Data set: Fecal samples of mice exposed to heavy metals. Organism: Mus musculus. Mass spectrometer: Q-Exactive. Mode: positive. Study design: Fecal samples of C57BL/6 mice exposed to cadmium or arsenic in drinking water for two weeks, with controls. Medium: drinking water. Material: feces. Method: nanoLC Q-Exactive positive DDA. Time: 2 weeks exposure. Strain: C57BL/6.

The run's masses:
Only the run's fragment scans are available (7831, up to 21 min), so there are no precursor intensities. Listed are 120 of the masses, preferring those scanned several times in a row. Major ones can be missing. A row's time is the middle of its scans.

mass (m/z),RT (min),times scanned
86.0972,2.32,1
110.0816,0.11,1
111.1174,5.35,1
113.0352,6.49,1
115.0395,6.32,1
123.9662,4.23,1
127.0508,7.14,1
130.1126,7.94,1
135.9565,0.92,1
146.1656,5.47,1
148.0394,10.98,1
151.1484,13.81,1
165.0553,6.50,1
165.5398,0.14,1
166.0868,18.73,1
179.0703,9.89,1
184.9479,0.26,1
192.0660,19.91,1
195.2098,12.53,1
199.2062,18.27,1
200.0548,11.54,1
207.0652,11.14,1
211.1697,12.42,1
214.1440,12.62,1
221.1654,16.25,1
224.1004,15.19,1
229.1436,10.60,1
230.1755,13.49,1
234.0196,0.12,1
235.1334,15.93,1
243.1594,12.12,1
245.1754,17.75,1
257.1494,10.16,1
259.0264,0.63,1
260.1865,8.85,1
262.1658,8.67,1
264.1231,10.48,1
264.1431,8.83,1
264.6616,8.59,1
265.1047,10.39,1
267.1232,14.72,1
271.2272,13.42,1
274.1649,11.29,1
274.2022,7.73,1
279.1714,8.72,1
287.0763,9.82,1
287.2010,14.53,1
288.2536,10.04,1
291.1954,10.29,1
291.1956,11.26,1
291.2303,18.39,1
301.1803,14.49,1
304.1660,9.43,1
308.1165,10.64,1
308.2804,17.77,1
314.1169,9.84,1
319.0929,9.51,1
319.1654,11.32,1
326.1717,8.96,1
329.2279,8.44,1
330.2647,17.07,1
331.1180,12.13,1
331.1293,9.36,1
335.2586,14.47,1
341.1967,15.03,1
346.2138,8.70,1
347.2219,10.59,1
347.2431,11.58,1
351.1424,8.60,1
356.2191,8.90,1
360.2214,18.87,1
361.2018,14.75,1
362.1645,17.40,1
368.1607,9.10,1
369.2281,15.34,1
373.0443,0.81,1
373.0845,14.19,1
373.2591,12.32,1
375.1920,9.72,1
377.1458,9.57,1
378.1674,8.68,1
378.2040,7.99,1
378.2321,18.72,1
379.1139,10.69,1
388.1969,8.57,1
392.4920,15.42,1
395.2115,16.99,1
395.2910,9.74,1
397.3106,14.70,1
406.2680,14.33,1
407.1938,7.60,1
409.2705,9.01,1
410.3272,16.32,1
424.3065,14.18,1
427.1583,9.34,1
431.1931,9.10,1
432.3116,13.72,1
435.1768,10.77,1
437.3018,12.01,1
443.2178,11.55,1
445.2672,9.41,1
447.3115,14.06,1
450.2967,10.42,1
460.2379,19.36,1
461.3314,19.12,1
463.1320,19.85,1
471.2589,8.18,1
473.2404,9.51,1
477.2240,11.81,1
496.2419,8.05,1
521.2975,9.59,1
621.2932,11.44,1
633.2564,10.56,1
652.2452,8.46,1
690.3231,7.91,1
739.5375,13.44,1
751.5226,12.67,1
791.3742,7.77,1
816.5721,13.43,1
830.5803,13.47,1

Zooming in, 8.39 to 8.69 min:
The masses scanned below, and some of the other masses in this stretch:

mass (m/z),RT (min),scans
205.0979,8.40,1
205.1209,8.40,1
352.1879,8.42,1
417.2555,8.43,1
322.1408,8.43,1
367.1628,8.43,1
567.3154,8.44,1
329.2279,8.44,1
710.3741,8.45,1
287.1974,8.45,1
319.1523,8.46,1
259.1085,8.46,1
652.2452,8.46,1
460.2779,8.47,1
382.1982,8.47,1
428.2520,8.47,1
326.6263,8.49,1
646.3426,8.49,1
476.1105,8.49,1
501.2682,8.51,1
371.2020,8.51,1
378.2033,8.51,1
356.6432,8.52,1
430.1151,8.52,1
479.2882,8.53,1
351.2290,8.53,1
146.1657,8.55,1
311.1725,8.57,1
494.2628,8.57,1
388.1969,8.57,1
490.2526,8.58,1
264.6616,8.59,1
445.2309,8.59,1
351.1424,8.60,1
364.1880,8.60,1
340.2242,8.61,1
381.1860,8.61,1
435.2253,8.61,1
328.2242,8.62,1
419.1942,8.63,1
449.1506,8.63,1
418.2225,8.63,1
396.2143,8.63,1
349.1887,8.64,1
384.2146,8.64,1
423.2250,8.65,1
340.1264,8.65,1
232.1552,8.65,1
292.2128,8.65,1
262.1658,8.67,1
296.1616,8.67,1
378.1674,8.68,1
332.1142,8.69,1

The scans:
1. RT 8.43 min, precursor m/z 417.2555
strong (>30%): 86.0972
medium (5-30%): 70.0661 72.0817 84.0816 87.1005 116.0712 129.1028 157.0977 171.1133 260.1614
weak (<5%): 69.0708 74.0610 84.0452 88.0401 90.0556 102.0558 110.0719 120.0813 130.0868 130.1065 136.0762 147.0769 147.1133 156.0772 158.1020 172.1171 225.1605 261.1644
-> Ion formula probably C18H34N5O6+. What was isolated is the M+1 isotope of that ion. Confidence 0.81.

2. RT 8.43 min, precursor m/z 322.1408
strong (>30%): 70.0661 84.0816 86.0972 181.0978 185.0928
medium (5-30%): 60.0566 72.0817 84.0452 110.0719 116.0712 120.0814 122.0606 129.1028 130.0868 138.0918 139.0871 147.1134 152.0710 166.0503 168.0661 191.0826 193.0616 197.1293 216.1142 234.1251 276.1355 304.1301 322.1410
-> Composition C15H20N3O5+; not identified further. Confidence 0.98.
Peaks:
  322.1410 = C15H20N3O5+ (precursor)
  304.1301 = C15H18N3O4+ (loss of H2O)
  276.1355 = C14H18N3O3+ (loss of CH2O2)
  234.1251 = C12H16N3O2+ (loss of C3H4O3)
  216.1142 = C12H14N3O+
  197.1293 = C10H17N2O2+
  193.0616 = C9H9N2O3+
  191.0826 = C10H11N2O2+
  185.0928 = C8H13N2O3+
  181.0978 = C9H13N2O2+
  168.0661 = C8H10NO3+
  166.0503 = C8H8NO3+
  152.0710 = C8H10NO2+
  147.1134 = C6H15N2O2+
  139.0871 = C7H11N2O+
  138.0918 = C8H12NO+
  130.0868 = C6H12NO2+
  129.1028 = C6H13N2O+
  122.0606 = C7H8NO+
  120.0814 = C8H10N+
  116.0712 = C5H10NO2+
  110.0719 = C5H8N3+
  86.0972 = C5H12N+
  84.0816 = C5H10N+
  84.0452 = C4H6NO+
  72.0817 = C4H10N+
  70.0661 = C4H8N+

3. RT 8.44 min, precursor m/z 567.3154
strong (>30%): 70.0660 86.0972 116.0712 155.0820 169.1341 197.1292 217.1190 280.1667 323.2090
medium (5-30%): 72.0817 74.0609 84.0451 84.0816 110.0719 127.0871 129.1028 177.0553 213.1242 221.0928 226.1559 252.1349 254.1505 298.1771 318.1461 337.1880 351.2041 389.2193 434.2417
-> Ion C26H43N6O8+, likely [M+H]+ of C26H42N6O8; structure open. Confidence 0.98. Class: Polypeptides.
Peaks:
  434.2417 = C21H32N5O5+
  318.1461 = C16H20N3O4+
  298.1771 = C14H24N3O4+
  280.1667 = C14H22N3O3+
  254.1505 = C12H20N3O3+
  252.1349 = C12H18N3O3+
  226.1559 = C11H20N3O2+
  221.0928 = C11H13N2O3+
  217.1190 = C9H17N2O4+
  213.1242 = C10H17N2O3+
  197.1292 = C10H17N2O2+
  177.0553 = C10H9O3+
  169.1341 = C9H17N2O+
  155.0820 = C7H11N2O2+
  129.1028 = C6H13N2O+
  127.0871 = C6H11N2O+
  116.0712 = C5H10NO2+
  110.0719 = C5H8N3+
  86.0972 = C5H12N+
  84.0816 = C5H10N+
  84.0451 = C4H6NO+
  74.0609 = C3H8NO+
  72.0817 = C4H10N+
  70.0660 = C4H8N+
Ranked candidates for C26H42N6O8 [M+H]+:
  CC(C)C(NC(=O)C1CCCN1C(=O)CNC(=O)C1CCCN1)C(=O)NC(C(=O)N1CCCC1C(=O)O)C(C)O (in silico): 21%
  something else: 79%

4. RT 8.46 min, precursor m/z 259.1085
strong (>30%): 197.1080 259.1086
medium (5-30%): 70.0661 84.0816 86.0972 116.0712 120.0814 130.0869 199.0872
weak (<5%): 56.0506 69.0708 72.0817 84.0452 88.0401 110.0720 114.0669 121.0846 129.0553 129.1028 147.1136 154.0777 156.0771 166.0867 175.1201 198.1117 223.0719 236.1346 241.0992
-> Ion formula probably C14H15N2O3+. Confidence 0.83.
Peaks:
  259.1086 = C14H15N2O3+ (precursor)
  199.0872 = C12H11N2O+ (loss of C2H4O2)
  197.1080 = C13H13N2+ (loss of CH2O3)
  120.0814 = C8H10N+
  116.0712 = C5H10NO2+
  84.0816 = C5H10N+
  72.0817 = C4H10N+
  70.0661 = C4H8N+

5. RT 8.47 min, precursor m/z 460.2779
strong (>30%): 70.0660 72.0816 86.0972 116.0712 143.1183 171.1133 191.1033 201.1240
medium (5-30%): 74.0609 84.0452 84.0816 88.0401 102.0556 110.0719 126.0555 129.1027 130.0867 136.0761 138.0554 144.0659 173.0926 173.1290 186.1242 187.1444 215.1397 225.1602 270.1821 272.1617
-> Ion C20H38N5O7+, likely [M+H]+ of C20H37N5O7; structure open. Confidence 0.97.
Peaks:
  272.1617 = C12H22N3O4+
  270.1821 = C13H24N3O3+
  225.1602 = C12H21N2O2+
  215.1397 = C10H19N2O3+
  201.1240 = C9H17N2O3+
  191.1033 = C7H15N2O4+
  187.1444 = C9H19N2O2+
  186.1242 = C8H16N3O2+
  173.1290 = C8H17N2O2+
  173.0926 = C7H13N2O3+
  171.1133 = C8H15N2O2+
  144.0659 = C6H10NO3+
  143.1183 = C7H15N2O+
  138.0554 = C7H8NO2+
  136.0761 = C8H10NO+
  130.0867 = C6H12NO2+
  129.1027 = C6H13N2O+
  126.0555 = C6H8NO2+
  116.0712 = C5H10NO2+
  110.0719 = C5H8N3+
  102.0556 = C4H8NO2+
  88.0401 = C3H6NO2+
  86.0972 = C5H12N+
  84.0816 = C5H10N+
  84.0452 = C4H6NO+
  74.0609 = C3H8NO+
  72.0816 = C4H10N+
  70.0660 = C4H8N+

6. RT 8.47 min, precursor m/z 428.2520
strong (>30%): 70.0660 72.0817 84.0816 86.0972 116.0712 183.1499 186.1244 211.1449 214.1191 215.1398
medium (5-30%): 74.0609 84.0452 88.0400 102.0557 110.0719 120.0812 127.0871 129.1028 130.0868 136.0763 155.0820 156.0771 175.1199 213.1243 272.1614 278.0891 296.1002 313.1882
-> Ion C19H34N5O6+, likely [M+H]+ of C19H33N5O6; structure open. Confidence 0.81. Class: Carboxylic acids and derivatives.
Peaks:
  313.1882 = C14H25N4O4+
  296.1002 = C13H16N2O6+•
  272.1614 = C12H22N3O4+
  215.1398 = C10H19N2O3+
  214.1191 = C9H16N3O3+
  213.1243 = C10H17N2O3+
  211.1449 = C11H19N2O2+
  186.1244 = C8H16N3O2+
  183.1499 = C10H19N2O+
  175.1199 = C6H15N4O2+
  156.0771 = C6H10N3O2+
  155.0820 = C7H11N2O2+
  136.0763 = C8H10NO+
  130.0868 = C6H12NO2+
  129.1028 = C6H13N2O+
  127.0871 = C6H11N2O+
  120.0812 = C8H10N+
  116.0712 = C5H10NO2+
  110.0719 = C5H8N3+
  102.0557 = C4H8NO2+
  88.0400 = C3H6NO2+
  86.0972 = C5H12N+
  84.0816 = C5H10N+
  84.0452 = C4H6NO+
  74.0609 = C3H8NO+
  72.0817 = C4H10N+
  70.0660 = C4H8N+

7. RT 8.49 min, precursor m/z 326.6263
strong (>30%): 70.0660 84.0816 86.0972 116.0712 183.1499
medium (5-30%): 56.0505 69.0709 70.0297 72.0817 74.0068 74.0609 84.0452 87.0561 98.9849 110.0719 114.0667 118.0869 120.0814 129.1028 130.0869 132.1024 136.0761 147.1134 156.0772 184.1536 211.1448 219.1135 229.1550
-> Small ions: 120.0814 C8H10N+, 118.0869 C5H12NO2+, 116.0712 C5H10NO2+, 114.0667 C4H8N3O+, 87.0561 C3H7N2O+, 86.0972 C5H12N+, 84.0816 C5H10N+, 84.0452 C4H6NO+, 74.0609 C3H8NO+, 72.0817 C4H10N+, 70.0660 C4H8N+, 70.0297 C3H4NO+, 69.0709 C5H9+, 56.0505 C3H6N+. Formula: undetermined. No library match.

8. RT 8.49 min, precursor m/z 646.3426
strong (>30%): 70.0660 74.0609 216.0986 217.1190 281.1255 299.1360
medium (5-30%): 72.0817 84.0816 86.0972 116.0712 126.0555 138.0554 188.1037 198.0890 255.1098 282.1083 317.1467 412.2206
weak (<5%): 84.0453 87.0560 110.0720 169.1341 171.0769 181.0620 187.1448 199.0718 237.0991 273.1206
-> Ion formula probably C27H48N7O11+. Confidence 0.58.
Peaks:
  217.1190 = C9H17N2O4+
  216.0986 = C8H14N3O4+
  199.0718 = C8H11N2O4+
  198.0890 = C8H12N3O3+
  188.1037 = C7H14N3O3+
  181.0620 = C8H9N2O3+
  171.0769 = C7H11N2O3+
  169.1341 = C9H17N2O+
  138.0554 = C7H8NO2+
  126.0555 = C6H8NO2+
  116.0712 = C5H10NO2+
  110.0720 = C5H8N3+
  87.0560 = C3H7N2O+
  86.0972 = C5H12N+
  84.0816 = C5H10N+
  74.0609 = C3H8NO+
  72.0817 = C4H10N+
  70.0660 = C4H8N+

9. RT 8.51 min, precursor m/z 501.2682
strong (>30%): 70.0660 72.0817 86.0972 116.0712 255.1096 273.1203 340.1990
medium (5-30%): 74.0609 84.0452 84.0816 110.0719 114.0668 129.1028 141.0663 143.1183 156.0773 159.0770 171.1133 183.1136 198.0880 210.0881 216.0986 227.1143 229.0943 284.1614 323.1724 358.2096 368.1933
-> Ion C21H37N6O8+, likely [M+H]+ of C21H36N6O8; structure open. Confidence 0.94. Class: Polypeptides.
Peaks:
  368.1933 = C16H26N5O5+
  358.2096 = C15H28N5O5+
  284.1614 = C13H22N3O4+
  273.1203 = C10H17N4O5+
  229.0943 = C8H13N4O4+
  216.0986 = C8H14N3O4+
  210.0881 = C9H12N3O3+
  198.0880 = C8H12N3O3+
  183.1136 = C9H15N2O2+
  171.1133 = C8H15N2O2+
  159.0770 = C6H11N2O3+
  156.0773 = C6H10N3O2+
  143.1183 = C7H15N2O+
  141.0663 = C6H9N2O2+
  129.1028 = C6H13N2O+
  116.0712 = C5H10NO2+
  114.0668 = C4H8N3O+
  110.0719 = C5H8N3+
  86.0972 = C5H12N+
  84.0816 = C5H10N+
  84.0452 = C4H6NO+
  74.0609 = C3H8NO+
  72.0817 = C4H10N+
  70.0660 = C4H8N+

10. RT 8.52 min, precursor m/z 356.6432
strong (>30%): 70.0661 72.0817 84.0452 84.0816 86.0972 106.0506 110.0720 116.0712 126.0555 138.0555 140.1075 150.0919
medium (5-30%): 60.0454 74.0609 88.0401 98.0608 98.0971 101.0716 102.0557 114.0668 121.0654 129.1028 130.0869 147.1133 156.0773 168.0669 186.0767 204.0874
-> Small ions: 156.0773 C6H10N3O2+, 147.1133 C6H15N2O2+, 116.0712 C5H10NO2+, 106.0506 C3H8NO3+, 102.0557 C4H8NO2+, 101.0716 C4H9N2O+, 98.0971 C6H12N+, 98.0608 C5H8NO+, 88.0401 C3H6NO2+, 86.0972 C5H12N+, 84.0816 C5H10N+, 84.0452 C4H6NO+, 74.0609 C3H8NO+, 72.0817 C4H10N+, 70.0661 C4H8N+, 60.0454 C2H6NO+. Formula: undetermined. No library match.

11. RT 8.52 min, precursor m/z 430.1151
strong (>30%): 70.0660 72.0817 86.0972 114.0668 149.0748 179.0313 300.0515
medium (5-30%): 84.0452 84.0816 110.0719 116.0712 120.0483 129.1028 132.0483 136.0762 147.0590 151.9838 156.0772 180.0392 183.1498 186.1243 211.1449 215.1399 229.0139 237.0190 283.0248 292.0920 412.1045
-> Ion formula probably C15H21N5O8P+. A better scan would help confirm this. Confidence 0.65.
Peaks:
  412.1045 = C15H19N5O7P+ (loss of H2O)
  300.0515 = C9H11N5O5P+
  283.0248 = C9H8N4O5P+
  211.1449 = C11H19N2O2+
  186.1243 = C8H16N3O2+
  156.0772 = C6H10N3O2+
  129.1028 = C6H13N2O+
  116.0712 = C5H10NO2+
  114.0668 = C4H8N3O+
  110.0719 = C5H8N3+
  86.0972 = C5H12N+
  84.0816 = C5H10N+
  84.0452 = C4H6NO+
  72.0817 = C4H10N+
  70.0660 = C4H8N+

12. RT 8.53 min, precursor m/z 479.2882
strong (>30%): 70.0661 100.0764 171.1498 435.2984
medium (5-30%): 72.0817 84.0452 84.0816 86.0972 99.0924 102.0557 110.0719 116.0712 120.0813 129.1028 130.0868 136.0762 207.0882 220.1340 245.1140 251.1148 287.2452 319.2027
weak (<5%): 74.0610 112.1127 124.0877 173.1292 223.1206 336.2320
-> Losses from the precursor: CO2 to 435.2984. Small ions: 120.0813 C8H10N+, 116.0712 C5H10NO2+, 102.0557 C4H8NO2+, 100.0764 C5H10NO+, 99.0924 C5H11N2+, 86.0972 C5H12N+, 84.0816 C5H10N+, 84.0452 C4H6NO+, 72.0817 C4H10N+, 70.0661 C4H8N+. Tentative formulas, best first: C24H39N4O6+ 0.10. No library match.

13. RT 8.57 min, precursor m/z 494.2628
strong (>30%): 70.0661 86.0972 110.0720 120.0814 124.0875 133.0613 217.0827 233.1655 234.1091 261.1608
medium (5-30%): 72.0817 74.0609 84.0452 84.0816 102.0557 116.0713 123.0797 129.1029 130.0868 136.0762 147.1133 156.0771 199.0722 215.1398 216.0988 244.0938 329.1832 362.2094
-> Small ions: 156.0771 C6H10N3O2+, 147.1133 C6H15N2O2+, 124.0875 C6H10N3+, 120.0814 C8H10N+, 116.0713 C5H10NO2+, 102.0557 C4H8NO2+, 86.0972 C5H12N+, 84.0816 C5H10N+, 84.0452 C4H6NO+, 74.0609 C3H8NO+, 72.0817 C4H10N+, 70.0661 C4H8N+. Formula: undetermined. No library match.

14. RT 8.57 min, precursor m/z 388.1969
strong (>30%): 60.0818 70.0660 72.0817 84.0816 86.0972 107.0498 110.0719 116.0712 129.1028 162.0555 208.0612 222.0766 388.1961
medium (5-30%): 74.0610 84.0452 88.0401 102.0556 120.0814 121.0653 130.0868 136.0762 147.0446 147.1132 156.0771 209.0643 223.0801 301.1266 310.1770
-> Small ions: 156.0771 C6H10N3O2+, 147.1132 C6H15N2O2+, 120.0814 C8H10N+, 116.0712 C5H10NO2+, 107.0498 C7H7O+, 102.0556 C4H8NO2+, 88.0401 C3H6NO2+, 86.0972 C5H12N+, 84.0816 C5H10N+, 84.0452 C4H6NO+, 74.0610 C3H8NO+, 72.0817 C4H10N+, 70.0660 C4H8N+, 60.0818 C3H10N+. Formula: undetermined. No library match.

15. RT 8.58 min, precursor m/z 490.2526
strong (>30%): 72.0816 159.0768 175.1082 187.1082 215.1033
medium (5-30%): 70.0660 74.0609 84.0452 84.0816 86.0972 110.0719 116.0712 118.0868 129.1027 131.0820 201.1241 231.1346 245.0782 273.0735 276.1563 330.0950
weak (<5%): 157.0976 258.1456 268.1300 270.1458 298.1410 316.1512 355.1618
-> Ion C20H36N5O9+, likely [M+H]+ of C20H35N5O9; structure open. Confidence 0.98.
Peaks:
  355.1618 = C15H23N4O6+
  330.0950 = C12H16N3O8+
  316.1512 = C13H22N3O6+
  298.1410 = C13H20N3O5+
  276.1563 = C11H22N3O5+
  273.0735 = C10H13N2O7+
  268.1300 = C12H18N3O4+
  258.1456 = C11H20N3O4+
  245.0782 = C9H13N2O6+
  231.1346 = C10H19N2O4+
  215.1033 = C9H15N2O4+
  201.1241 = C9H17N2O3+
  187.1082 = C8H15N2O3+
  175.1082 = C7H15N2O3+
  159.0768 = C6H11N2O3+
  157.0976 = C7H13N2O2+
  131.0820 = C5H11N2O2+
  129.1027 = C6H13N2O+
  118.0868 = C5H12NO2+
  116.0712 = C5H10NO2+
  110.0719 = C5H8N3+
  86.0972 = C5H12N+
  84.0816 = C5H10N+
  84.0452 = C4H6NO+
  74.0609 = C3H8NO+
  72.0816 = C4H10N+
  70.0660 = C4H8N+

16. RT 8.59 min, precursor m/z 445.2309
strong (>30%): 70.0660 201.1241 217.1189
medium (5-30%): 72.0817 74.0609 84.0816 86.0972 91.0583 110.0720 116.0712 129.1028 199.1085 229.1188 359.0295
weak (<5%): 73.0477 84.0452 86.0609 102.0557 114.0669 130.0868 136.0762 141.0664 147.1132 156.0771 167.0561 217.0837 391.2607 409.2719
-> Ion C19H33N4O8+, likely [M+H]+ of C19H32N4O8; structure open. Confidence 0.96.
Peaks:
  229.1188 = C10H17N2O4+
  217.1189 = C9H17N2O4+
  217.0837 = C8H13N2O5+
  201.1241 = C9H17N2O3+
  199.1085 = C9H15N2O3+
  167.0561 = C5H11O6+
  130.0868 = C6H12NO2+
  129.1028 = C6H13N2O+
  116.0712 = C5H10NO2+
  110.0720 = C5H8N3+
  86.0972 = C5H12N+
  86.0609 = C4H8NO+
  84.0816 = C5H10N+
  84.0452 = C4H6NO+
  74.0609 = C3H8NO+
  72.0817 = C4H10N+
  70.0660 = C4H8N+

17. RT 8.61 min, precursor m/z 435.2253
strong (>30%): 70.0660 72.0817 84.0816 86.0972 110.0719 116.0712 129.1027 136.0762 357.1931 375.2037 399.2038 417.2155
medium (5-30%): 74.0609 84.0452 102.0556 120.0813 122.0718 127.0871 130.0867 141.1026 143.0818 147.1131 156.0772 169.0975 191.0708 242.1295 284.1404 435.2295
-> Losses from the precursor: H2O to 417.2155, 2 H2O to 399.2038, C2H4O2 to 375.2037. Small ions: 156.0772 C6H10N3O2+, 147.1131 C6H15N2O2+, 143.0818 C6H11N2O2+, 122.0718 C6H8N3+, 120.0813 C8H10N+, 116.0712 C5H10NO2+, 102.0556 C4H8NO2+, 86.0972 C5H12N+, 84.0816 C5H10N+, 84.0452 C4H6NO+, 74.0609 C3H8NO+, 72.0817 C4H10N+, 70.0660 C4H8N+. Tentative formulas, best first: C21H31N4O6+ 0.40. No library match.

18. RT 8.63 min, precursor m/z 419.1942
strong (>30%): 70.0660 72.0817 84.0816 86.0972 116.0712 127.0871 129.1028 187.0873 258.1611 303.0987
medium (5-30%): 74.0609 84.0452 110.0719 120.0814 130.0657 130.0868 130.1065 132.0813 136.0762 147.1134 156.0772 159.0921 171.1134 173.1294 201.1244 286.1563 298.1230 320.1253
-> Ion C20H27N4O6+, likely [M+H]+ of C20H26N4O6; structure open. Confidence 0.99.
Peaks:
  320.1253 = C15H18N3O5+ (loss of C5H9NO)
  303.0987 = C15H15N2O5+
  286.1563 = C16H20N3O2+
  258.1611 = C15H20N3O+
  201.1244 = C9H17N2O3+
  187.0873 = C11H11N2O+
  173.1294 = C8H17N2O2+
  171.1134 = C8H15N2O2+
  159.0921 = C10H11N2+
  156.0772 = C6H10N3O2+
  147.1134 = C6H15N2O2+
  136.0762 = C8H10NO+
  132.0813 = C9H10N+
  130.0868 = C6H12NO2+
  130.0657 = C9H8N+
  129.1028 = C6H13N2O+
  127.0871 = C6H11N2O+
  120.0814 = C8H10N+
  116.0712 = C5H10NO2+
  110.0719 = C5H8N3+
  86.0972 = C5H12N+
  84.0816 = C5H10N+
  84.0452 = C4H6NO+
  74.0609 = C3H8NO+
  72.0817 = C4H10N+
  70.0660 = C4H8N+
Ranked candidates for C20H26N4O6 [M+H]+:
  CC(C)C(N)C(=O)NC(Cc1c[nH]c2ccccc12)C(=O)NC(CC(=O)O)C(=O)O: 49%
  something else: 51%

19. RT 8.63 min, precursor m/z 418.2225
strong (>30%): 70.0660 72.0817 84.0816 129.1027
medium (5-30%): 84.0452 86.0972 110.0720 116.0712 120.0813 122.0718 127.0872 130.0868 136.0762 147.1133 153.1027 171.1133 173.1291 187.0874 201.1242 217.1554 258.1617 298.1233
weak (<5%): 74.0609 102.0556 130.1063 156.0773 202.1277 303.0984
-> Small ions: 147.1133 C6H15N2O2+, 122.0718 C6H8N3+, 120.0813 C8H10N+, 116.0712 C5H10NO2+, 86.0972 C5H12N+, 84.0816 C5H10N+, 84.0452 C4H6NO+, 72.0817 C4H10N+, 70.0660 C4H8N+. Formula: undetermined. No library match.

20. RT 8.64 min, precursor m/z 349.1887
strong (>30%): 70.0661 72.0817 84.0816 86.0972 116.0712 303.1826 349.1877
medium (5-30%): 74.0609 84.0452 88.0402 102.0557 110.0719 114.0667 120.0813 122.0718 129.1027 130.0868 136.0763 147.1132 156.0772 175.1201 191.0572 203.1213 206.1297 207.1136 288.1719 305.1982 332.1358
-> Small ions: 156.0772 C6H10N3O2+, 147.1132 C6H15N2O2+, 122.0718 C6H8N3+, 120.0813 C8H10N+, 116.0712 C5H10NO2+, 114.0667 C4H8N3O+, 102.0557 C4H8NO2+, 88.0402 C3H6NO2+, 86.0972 C5H12N+, 84.0816 C5H10N+, 84.0452 C4H6NO+, 74.0609 C3H8NO+, 72.0817 C4H10N+, 70.0661 C4H8N+. Tentative formulas, best first: C17H25N4O4+ 0.27. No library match.

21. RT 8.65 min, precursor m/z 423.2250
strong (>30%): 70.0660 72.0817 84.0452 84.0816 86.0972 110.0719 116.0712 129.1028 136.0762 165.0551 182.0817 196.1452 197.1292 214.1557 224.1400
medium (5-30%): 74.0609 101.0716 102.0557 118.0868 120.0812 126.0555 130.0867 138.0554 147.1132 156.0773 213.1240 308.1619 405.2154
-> Tentatively Gln-Leu-Tyr, CC(C)CC(NC(=O)C(N)CCC(N)=O)C(=O)NC(Cc1ccc(O)cc1)C(=O)O or a related isomer (C20H30N4O6, [M+H]+). Confidence 0.52. Class: Polypeptides.
Peaks:
  405.2154 = C20H29N4O5+ (loss of H2O)
  308.1619 = C15H22N3O4+
  224.1400 = C11H18N3O2+
  214.1557 = C10H20N3O2+
  213.1240 = C10H17N2O3+
  197.1292 = C10H17N2O2+
  196.1452 = C10H18N3O+
  182.0817 = C9H12NO3+
  165.0551 = C9H9O3+
  156.0773 = C6H10N3O2+
  147.1132 = C6H15N2O2+
  138.0554 = C7H8NO2+
  136.0762 = C8H10NO+
  130.0867 = C6H12NO2+
  129.1028 = C6H13N2O+
  126.0555 = C6H8NO2+
  120.0812 = C8H10N+
  118.0868 = C5H12NO2+
  116.0712 = C5H10NO2+
  110.0719 = C5H8N3+
  102.0557 = C4H8NO2+
  101.0716 = C4H9N2O+
  86.0972 = C5H12N+
  84.0816 = C5H10N+
  84.0452 = C4H6NO+
  74.0609 = C3H8NO+
  72.0817 = C4H10N+
  70.0660 = C4H8N+

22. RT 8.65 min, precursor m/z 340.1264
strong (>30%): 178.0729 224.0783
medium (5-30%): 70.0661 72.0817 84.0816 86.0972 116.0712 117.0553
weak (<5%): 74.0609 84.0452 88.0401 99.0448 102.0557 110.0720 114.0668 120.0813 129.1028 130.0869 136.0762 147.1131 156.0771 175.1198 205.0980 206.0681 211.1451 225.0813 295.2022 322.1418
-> Ion C13H18N5O6+, likely [M+H]+ of C13H17N5O6; structure open. Confidence 0.99.
Peaks:
  224.0783 = C8H10N5O3+
  178.0729 = C7H8N5O+
  117.0553 = C5H9O3+
  116.0712 = C5H10NO2+
  110.0720 = C5H8N3+
  86.0972 = C5H12N+
  84.0816 = C5H10N+
  72.0817 = C4H10N+
  70.0661 = C4H8N+
Ranked candidates for C13H17N5O6 [M+H]+:
  CC(Nc1nc2c(ncn2C2CC(O)C(CO)O2)c(=O)[nH]1)C(=O)O: 34%
  something else: 66%

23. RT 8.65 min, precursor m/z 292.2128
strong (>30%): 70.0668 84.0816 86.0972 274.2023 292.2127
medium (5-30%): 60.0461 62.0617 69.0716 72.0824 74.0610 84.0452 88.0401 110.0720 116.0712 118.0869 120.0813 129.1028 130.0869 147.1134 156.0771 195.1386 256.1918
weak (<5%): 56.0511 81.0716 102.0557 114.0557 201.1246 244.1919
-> Ion C14H30NO5+, likely [M+H]+ of C14H29NO5; structure open. Confidence 0.82.
Peaks:
  292.2127 = C14H30NO5+ (precursor)
  274.2023 = C14H28NO4+ (loss of H2O)
  256.1918 = C14H26NO3+ (loss of 2 H2O)
  244.1919 = C13H26NO3+ (loss of CH4O2)
  195.1386 = C12H19O2+
  130.0869 = C6H12NO2+
  120.0813 = C8H10N+
  118.0869 = C5H12NO2+
  116.0712 = C5H10NO2+
  114.0557 = C5H8NO2+
  102.0557 = C4H8NO2+
  88.0401 = C3H6NO2+
  86.0972 = C5H12N+
  84.0816 = C5H10N+
  84.0452 = C4H6NO+
  74.0610 = C3H8NO+

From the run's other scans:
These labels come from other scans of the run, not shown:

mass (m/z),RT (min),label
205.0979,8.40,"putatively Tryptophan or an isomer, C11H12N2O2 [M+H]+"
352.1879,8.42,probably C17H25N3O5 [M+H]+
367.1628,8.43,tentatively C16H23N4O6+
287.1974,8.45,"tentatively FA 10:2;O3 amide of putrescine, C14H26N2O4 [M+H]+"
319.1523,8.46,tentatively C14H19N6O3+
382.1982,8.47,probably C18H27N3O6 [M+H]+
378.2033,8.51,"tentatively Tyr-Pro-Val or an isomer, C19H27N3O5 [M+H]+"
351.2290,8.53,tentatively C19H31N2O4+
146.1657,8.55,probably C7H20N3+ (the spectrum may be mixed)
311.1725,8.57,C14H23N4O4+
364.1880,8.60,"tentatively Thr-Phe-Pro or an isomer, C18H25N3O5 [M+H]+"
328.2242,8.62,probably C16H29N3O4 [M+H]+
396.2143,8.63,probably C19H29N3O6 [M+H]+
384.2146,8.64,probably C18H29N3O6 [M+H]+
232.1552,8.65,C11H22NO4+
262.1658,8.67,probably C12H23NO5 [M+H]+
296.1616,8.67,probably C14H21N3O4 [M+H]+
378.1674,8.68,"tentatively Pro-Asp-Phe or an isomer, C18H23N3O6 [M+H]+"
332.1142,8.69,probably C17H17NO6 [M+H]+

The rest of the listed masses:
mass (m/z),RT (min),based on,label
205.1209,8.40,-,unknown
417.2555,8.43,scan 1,perhaps an isotope peak of C18H34N5O6+
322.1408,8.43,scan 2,C15H20N3O5+
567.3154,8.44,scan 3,probably C26H42N6O8 [M+H]+
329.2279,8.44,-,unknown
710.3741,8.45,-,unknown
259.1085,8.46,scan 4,tentatively C14H15N2O3+
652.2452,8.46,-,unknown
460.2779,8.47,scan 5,probably C20H37N5O7 [M+H]+
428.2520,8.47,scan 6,probably C19H33N5O6 [M+H]+
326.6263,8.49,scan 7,unknown
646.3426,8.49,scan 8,tentatively C27H48N7O11+
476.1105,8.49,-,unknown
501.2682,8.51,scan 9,probably C21H36N6O8 [M+H]+
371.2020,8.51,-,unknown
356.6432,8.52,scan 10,unknown
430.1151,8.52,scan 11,tentatively C15H21N5O8P+
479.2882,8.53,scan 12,unknown
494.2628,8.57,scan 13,unknown
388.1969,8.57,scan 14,unknown
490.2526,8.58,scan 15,probably C20H35N5O9 [M+H]+
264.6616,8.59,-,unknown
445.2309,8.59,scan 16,probably C19H32N4O8 [M+H]+
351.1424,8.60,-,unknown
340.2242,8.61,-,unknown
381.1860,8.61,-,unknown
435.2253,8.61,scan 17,unknown
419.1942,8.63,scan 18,probably C20H26N4O6 [M+H]+
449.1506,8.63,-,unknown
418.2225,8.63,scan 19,unknown
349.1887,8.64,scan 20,unknown
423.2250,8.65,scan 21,"tentatively Gln-Leu-Tyr or an isomer, C20H30N4O6 [M+H]+"
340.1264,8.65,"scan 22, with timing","probably C13H17N5O6 [M+H]+, though it may just be [M+2Na-H]+ of the molecule that gives 296.1616 (C14H21N3O4)"
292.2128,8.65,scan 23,probably C14H29NO5 [M+H]+